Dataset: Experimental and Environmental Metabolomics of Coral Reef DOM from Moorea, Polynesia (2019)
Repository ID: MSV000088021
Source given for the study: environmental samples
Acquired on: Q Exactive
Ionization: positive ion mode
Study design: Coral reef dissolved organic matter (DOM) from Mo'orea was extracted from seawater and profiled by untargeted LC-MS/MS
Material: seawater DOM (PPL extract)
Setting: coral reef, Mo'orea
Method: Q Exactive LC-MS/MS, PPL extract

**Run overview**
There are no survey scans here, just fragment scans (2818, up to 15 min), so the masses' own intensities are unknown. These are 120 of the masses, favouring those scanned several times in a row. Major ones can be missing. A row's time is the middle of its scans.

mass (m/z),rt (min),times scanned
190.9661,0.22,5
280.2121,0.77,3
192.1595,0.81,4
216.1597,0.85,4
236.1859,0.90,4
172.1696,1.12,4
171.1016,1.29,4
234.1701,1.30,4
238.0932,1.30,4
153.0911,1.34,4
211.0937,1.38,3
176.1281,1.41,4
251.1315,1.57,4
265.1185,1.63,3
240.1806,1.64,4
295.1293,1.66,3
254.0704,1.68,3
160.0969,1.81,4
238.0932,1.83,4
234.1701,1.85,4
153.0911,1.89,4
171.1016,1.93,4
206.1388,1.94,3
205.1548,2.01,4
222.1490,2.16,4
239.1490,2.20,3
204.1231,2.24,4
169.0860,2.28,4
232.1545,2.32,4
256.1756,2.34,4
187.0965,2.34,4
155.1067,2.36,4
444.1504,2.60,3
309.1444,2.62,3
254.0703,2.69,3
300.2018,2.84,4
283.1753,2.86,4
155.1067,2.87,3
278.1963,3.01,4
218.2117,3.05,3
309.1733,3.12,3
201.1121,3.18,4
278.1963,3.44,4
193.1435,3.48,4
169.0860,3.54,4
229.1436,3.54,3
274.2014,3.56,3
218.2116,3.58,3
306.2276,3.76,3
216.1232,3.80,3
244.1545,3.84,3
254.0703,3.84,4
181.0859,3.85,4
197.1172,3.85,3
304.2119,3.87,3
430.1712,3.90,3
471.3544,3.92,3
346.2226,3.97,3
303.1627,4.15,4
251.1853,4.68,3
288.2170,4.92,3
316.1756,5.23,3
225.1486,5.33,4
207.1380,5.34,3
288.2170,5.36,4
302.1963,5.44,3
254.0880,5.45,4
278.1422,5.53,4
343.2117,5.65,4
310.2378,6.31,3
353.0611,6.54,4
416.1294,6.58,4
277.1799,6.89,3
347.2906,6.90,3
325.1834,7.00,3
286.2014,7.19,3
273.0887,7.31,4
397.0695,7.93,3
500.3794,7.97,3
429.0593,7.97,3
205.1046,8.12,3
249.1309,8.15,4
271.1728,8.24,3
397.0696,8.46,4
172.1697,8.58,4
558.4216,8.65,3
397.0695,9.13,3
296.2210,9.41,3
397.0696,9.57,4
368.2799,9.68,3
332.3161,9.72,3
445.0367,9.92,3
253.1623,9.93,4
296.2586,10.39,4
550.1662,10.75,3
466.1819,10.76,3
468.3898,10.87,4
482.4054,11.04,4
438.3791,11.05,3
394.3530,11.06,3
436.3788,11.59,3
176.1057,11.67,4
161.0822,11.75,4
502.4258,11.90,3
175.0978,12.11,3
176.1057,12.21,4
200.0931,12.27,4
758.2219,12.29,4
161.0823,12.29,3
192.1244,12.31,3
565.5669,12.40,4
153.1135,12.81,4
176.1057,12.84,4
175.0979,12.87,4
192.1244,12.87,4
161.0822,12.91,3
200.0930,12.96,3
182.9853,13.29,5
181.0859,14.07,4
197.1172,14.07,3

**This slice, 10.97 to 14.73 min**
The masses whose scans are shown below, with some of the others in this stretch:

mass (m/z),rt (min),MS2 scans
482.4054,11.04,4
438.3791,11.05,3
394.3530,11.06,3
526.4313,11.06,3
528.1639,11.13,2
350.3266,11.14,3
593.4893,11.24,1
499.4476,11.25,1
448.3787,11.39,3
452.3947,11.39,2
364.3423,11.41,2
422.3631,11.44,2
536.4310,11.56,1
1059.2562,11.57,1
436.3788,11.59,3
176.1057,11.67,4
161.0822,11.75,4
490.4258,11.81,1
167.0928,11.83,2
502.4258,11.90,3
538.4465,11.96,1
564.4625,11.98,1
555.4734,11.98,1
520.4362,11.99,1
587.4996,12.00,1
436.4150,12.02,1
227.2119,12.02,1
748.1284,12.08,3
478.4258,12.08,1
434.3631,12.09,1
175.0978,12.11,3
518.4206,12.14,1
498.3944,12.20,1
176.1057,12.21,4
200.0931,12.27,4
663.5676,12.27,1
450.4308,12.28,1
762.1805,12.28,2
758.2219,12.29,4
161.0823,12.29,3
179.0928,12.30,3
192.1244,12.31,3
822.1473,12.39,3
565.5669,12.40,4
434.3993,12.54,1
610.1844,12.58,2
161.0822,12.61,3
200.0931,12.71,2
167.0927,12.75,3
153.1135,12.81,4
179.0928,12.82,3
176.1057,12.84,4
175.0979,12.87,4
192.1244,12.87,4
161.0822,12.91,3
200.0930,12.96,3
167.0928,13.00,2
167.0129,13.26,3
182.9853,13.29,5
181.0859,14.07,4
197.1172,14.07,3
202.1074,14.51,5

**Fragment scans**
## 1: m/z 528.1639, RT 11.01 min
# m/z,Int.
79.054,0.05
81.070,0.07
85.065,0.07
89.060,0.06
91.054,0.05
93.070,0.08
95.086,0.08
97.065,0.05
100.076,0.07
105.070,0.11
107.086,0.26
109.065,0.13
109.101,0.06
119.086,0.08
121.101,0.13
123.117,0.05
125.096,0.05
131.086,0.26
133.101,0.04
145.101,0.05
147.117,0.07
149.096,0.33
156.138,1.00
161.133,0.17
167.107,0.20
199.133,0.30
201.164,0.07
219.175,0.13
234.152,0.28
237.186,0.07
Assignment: Low-mass fragments fit 167.107 C10H15O2+, 161.133 C12H17+, 156.138 C9H18NO+, 149.096 C10H13O+, 147.117 C11H15+, 131.086 C10H11+, 123.117 C9H15+, 119.086 C9H11+, 109.101 C8H13+, 109.065 C7H9O+, 107.086 C8H11+, 105.070 C8H9+, 100.076 C5H10NO+, 95.086 C7H11+, 93.070 C7H9+, 91.054 C7H7+, 89.060 C4H9O2+, 85.065 C5H9O+, 81.070 C6H9+, 79.054 C6H7+. Ranked ion formulas (unconfirmed): C34H26NO3S+, score 0.17. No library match.

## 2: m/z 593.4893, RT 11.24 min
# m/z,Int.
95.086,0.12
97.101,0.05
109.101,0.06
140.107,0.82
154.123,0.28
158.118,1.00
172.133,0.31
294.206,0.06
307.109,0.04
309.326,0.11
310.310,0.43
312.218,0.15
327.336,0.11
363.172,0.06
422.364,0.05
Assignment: Ranked ion formulas (unconfirmed): C35H65N2O5+, score 0.75. Assuming C35H65N2O5+: fragment formulas: 327.336 C20H43N2O+, 312.218 C17H30NO4+, 310.310 C20H40NO+, 309.326 C20H41N2+, 294.206 C17H28NO3+, 172.133 C9H18NO2+, 158.118 C8H16NO2+, 154.123 C9H16NO+, 140.107 C8H14NO+, 109.101 C8H13+, 97.101 C7H13+, 95.086 C7H11+. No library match.

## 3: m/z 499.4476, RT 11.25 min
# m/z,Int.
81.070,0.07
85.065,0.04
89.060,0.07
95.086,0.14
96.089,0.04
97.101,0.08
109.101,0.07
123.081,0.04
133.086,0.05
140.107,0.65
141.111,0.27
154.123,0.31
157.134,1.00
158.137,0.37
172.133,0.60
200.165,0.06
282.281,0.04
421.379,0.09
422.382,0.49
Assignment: A weak lead: CAR 22:1, C29H55NO4, [M+NH4]+. This scan alone may not settle the call.
Annotated peaks:
  421.379 C26H49N2O2+
  200.165 C11H22NO2+
  172.133 C9H18NO2+
  157.134 C8H17N2O+
  154.123 C9H16NO+
  140.107 C8H14NO+
  109.101 C8H13+
  97.101 C7H13+
  95.086 C7H11+
  85.065 C5H9O+
  81.070 C6H9+

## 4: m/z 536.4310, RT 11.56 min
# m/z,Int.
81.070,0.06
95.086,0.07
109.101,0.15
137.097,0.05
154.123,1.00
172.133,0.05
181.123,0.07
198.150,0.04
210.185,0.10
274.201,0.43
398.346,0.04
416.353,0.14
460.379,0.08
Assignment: Likely formula C32H57NO5 ([M+H]+, ion C32H58NO5+).
Annotated peaks:
  460.379 C29H50NO3+
  416.353 C27H46NO2+
  274.201 C14H28NO4+
  210.185 C13H24NO+
  181.123 C11H17O2+
  172.133 C9H18NO2+
  154.123 C9H16NO+
  137.097 C9H13O+
  109.101 C8H13+
  95.086 C7H11+
  81.070 C6H9+

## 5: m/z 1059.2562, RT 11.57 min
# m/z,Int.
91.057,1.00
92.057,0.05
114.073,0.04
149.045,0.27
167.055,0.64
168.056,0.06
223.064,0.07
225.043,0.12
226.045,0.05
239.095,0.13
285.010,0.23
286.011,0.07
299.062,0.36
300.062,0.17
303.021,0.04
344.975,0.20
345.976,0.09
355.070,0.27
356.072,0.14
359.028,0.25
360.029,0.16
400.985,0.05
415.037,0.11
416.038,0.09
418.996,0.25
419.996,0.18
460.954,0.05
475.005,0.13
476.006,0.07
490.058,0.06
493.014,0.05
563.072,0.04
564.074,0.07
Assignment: Reads as siloxane background ion.

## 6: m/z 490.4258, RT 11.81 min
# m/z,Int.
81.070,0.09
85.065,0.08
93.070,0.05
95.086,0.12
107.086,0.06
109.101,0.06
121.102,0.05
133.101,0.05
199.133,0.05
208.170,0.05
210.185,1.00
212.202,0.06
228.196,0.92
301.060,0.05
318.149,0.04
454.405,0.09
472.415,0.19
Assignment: A weak lead: Cer 31:4;O2, C31H55NO3, [M+H]+.
Annotated peaks:
  472.415 C31H54NO2+
  454.405 C31H52NO+
  228.196 C13H26NO2+
  212.202 C13H26NO+
  210.185 C13H24NO+
  208.170 C13H22NO+
  199.133 C11H19O3+
  133.101 C10H13+
  109.101 C8H13+
  107.086 C8H11+
  95.086 C7H11+
  93.070 C7H9+
  85.065 C5H9O+
  81.070 C6H9+

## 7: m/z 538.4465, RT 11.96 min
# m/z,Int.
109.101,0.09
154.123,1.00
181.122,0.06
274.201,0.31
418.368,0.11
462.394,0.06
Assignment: Ion formula C32H60NO5+; adduct and structure open.
Annotated peaks:
  462.394 C29H52NO3+
  418.368 C27H48NO2+
  274.201 C14H28NO4+
  181.122 C11H17O2+
  154.123 C9H16NO+
  109.101 C8H13+

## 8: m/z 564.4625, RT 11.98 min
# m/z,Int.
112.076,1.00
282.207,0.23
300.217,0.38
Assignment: Ion formula C34H62NO5+; adduct and structure open.
Annotated peaks:
  300.217 C16H30NO4+
  282.207 C16H28NO3+
  112.076 C6H10NO+

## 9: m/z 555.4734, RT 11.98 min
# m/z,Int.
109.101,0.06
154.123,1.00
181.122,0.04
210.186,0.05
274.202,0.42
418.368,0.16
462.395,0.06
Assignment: Ion formula C32H63N2O5+; adduct and structure open.
Annotated peaks:
  462.395 C29H52NO3+
  274.202 C14H28NO4+
  210.186 C13H24NO+
  181.122 C11H17O2+
  154.123 C9H16NO+
  109.101 C8H13+

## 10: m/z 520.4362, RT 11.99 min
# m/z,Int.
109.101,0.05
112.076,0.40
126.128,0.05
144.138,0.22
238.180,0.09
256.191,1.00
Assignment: Ion formula probably C32H58NO4+.
Annotated peaks:
  256.191 C14H26NO3+
  238.180 C14H24NO2+
  144.138 C8H18NO+
  126.128 C8H16N+
  112.076 C6H10NO+
  109.101 C8H13+

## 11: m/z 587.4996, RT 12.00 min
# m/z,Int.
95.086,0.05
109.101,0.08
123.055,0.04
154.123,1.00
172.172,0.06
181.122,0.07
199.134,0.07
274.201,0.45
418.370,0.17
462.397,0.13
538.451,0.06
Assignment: Ion formula probably C33H67N2O6+. Another ion of the same compound would help confirm this.
Annotated peaks:
  274.201 C14H28NO4+
  181.122 C11H17O2+
  154.123 C9H16NO+
  123.055 C6H7N2O+
  109.101 C8H13+
  95.086 C7H11+

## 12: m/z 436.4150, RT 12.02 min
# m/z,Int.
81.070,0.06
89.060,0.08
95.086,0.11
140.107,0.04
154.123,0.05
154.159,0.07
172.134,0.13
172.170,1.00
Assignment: Ion formula C28H54NO2+; adduct and structure open.
Annotated peaks:
  172.170 C10H22NO+
  172.134 C9H18NO2+
  154.159 C10H20N+
  154.123 C9H16NO+
  140.107 C8H14NO+
  95.086 C7H11+
  81.070 C6H9+

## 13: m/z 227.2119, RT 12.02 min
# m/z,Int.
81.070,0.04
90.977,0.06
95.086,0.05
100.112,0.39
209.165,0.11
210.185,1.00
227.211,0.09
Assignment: Likely formula C13H26N2O ([M+H]+, ion C13H27N2O+).
Annotated peaks:
  227.211 C13H27N2O+ (precursor)
  210.185 C13H24NO+
  100.112 C6H14N+
  95.086 C7H11+
  81.070 C6H9+

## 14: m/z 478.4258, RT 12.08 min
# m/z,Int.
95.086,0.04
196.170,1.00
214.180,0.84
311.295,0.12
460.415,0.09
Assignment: Ion formula C30H56NO3+; adduct and structure open. Likely class: Fatty Acyls.
Annotated peaks:
  460.415 C30H54NO2+
  311.295 C20H39O2+
  214.180 C12H24NO2+
  196.170 C12H22NO+
  95.086 C7H11+

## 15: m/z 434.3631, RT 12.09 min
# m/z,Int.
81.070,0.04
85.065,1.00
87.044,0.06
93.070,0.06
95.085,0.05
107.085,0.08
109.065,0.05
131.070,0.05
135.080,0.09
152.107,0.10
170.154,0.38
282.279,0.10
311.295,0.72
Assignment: Ion formula C27H48NO3+; adduct and structure open.
Annotated peaks:
  311.295 C20H39O2+
  282.279 C18H36NO+
  170.154 C10H20NO+
  152.107 C9H14NO+
  135.080 C9H11O+
  131.070 C6H11O3+
  109.065 C7H9O+
  107.085 C8H11+
  95.085 C7H11+
  93.070 C7H9+
  87.044 C4H7O2+
  85.065 C5H9O+
  81.070 C6H9+

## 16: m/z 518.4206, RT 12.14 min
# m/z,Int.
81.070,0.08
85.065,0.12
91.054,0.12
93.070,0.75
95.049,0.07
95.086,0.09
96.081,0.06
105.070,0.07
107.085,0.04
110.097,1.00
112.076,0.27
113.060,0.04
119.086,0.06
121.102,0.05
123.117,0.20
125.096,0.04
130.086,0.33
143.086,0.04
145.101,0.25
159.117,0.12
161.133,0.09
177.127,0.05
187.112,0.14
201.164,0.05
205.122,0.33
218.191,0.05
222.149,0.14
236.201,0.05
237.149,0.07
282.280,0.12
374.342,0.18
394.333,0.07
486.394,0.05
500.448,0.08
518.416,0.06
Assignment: Ion formula C32H56NO4+; adduct and structure open.
Annotated peaks:
  518.416 C32H56NO4+ (precursor)
  486.394 C31H52NO3+
  374.342 C25H44NO+
  282.280 C18H36NO+
  237.149 C14H21O3+
  236.201 C15H26NO+
  222.149 C13H20NO2+
  218.191 C15H24N+
  205.122 C13H17O2+
  201.164 C15H21+
  187.112 C13H15O+
  177.127 C12H17O+
  161.133 C12H17+
  159.117 C12H15+
  145.101 C11H13+
  143.086 C11H11+
  130.086 C6H12NO2+
  125.096 C8H13O+
  123.117 C9H15+
  119.086 C9H11+
  113.060 C6H9O2+
  112.076 C6H10NO+
  110.097 C7H12N+
  107.085 C8H11+
  105.070 C8H9+
  96.081 C6H10N+
  95.086 C7H11+
  95.049 C6H7O+
  93.070 C7H9+
  91.054 C7H7+
  85.065 C5H9O+
  81.070 C6H9+

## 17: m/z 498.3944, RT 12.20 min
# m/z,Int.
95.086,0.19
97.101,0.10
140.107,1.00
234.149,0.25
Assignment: Ion formula C32H52NO3+; adduct and structure open.
Annotated peaks:
  234.149 C14H20NO2+
  140.107 C8H14NO+
  97.101 C7H13+
  95.086 C7H11+

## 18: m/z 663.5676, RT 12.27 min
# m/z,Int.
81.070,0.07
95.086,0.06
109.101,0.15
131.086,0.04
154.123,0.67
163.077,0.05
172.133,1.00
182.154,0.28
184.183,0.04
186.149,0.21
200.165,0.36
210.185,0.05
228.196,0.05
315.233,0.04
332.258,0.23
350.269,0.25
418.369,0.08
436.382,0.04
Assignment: Precursor ion composition C40H75N2O5+; no structure assigned.
Annotated peaks:
  418.369 C27H48NO2+
  350.269 C21H36NO3+
  332.258 C21H34NO2+
  315.233 C21H31O2+
  228.196 C13H26NO2+
  210.185 C13H24NO+
  200.165 C11H22NO2+
  186.149 C10H20NO2+
  182.154 C11H20NO+
  172.133 C9H18NO2+
  154.123 C9H16NO+
  131.086 C10H11+
  109.101 C8H13+
  95.086 C7H11+
  81.070 C6H9+

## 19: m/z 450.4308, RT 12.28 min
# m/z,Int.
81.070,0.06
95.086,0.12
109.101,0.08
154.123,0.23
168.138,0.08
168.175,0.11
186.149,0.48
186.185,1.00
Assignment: Ion formula C29H56NO2+; adduct and structure open.
Annotated peaks:
  186.185 C11H24NO+
  186.149 C10H20NO2+
  168.175 C11H22N+
  168.138 C10H18NO+
  154.123 C9H16NO+
  109.101 C8H13+
  95.086 C7H11+
  81.070 C6H9+

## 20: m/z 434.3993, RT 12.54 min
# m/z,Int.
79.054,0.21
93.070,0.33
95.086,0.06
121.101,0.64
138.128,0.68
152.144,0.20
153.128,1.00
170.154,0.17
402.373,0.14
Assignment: Likely formula C28H51NO2 ([M+H]+, ion C28H52NO2+).
Annotated peaks:
  402.373 C27H48NO+
  170.154 C10H20NO+
  153.128 C10H17O+
  152.144 C10H18N+
  138.128 C9H16N+
  95.086 C7H11+
  93.070 C7H9+
  79.054 C6H7+

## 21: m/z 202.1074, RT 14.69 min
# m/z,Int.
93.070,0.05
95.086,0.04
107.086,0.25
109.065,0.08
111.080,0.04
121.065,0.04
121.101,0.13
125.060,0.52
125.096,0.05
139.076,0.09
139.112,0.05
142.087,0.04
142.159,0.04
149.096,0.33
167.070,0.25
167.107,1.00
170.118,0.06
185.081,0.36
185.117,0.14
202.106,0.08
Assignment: Likely formula C9H12O4 ([M+NH4]+, ion C9H16NO4+).

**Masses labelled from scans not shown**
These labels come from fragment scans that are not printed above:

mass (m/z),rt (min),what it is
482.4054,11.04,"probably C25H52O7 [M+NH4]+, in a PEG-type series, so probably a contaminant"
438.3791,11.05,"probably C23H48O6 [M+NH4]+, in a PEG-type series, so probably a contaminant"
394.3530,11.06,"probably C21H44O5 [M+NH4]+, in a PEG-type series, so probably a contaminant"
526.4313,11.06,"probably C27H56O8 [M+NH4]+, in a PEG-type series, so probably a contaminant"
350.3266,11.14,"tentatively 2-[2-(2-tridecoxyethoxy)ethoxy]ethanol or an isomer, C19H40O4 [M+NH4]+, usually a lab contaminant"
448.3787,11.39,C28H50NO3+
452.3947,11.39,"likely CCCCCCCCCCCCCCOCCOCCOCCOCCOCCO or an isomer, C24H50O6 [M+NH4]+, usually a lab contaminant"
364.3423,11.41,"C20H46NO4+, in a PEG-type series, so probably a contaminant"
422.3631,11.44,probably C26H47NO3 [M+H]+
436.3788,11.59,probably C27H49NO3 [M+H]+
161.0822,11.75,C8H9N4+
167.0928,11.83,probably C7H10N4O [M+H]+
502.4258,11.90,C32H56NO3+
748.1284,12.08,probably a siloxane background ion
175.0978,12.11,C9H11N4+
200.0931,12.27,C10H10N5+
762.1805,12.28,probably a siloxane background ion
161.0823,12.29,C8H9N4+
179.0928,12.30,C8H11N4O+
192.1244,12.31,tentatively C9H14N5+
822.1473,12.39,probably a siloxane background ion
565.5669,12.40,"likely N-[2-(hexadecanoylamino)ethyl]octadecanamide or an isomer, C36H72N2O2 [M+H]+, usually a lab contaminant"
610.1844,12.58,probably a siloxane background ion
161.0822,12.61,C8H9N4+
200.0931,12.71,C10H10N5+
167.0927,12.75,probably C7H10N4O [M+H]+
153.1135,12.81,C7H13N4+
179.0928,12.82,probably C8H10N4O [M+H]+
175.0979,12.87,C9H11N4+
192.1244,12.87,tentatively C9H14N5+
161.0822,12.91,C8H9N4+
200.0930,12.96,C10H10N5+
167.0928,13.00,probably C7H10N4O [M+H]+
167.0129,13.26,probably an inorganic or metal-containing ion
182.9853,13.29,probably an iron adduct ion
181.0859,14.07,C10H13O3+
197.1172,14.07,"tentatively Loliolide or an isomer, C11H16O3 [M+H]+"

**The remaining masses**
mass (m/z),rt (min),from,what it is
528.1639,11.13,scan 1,unassigned
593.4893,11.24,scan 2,unassigned
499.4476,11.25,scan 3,"tentatively CAR 22:1, C29H55NO4 [M+NH4]+"
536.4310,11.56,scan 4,probably C32H57NO5 [M+H]+
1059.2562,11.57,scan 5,probably a siloxane background ion
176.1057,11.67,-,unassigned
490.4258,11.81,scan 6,"tentatively Cer 31:4;O2, C31H55NO3 [M+H]+"
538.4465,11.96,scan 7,C32H60NO5+
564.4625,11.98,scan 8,C34H62NO5+
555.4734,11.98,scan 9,C32H63N2O5+
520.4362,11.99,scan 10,tentatively C32H58NO4+
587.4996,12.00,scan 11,tentatively C33H67N2O6+
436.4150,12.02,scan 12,C28H54NO2+
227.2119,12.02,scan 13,probably C13H26N2O [M+H]+
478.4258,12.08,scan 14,C30H56NO3+
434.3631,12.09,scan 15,C27H48NO3+
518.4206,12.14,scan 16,C32H56NO4+
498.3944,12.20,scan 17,C32H52NO3+
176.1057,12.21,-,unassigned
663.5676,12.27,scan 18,C40H75N2O5+
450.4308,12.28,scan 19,C29H56NO2+
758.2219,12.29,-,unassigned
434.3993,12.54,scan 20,probably C28H51NO2 [M+H]+
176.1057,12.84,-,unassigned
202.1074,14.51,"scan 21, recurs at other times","probably C9H12O4 [M+NH4]+ (perhaps background, or a peak's tail)"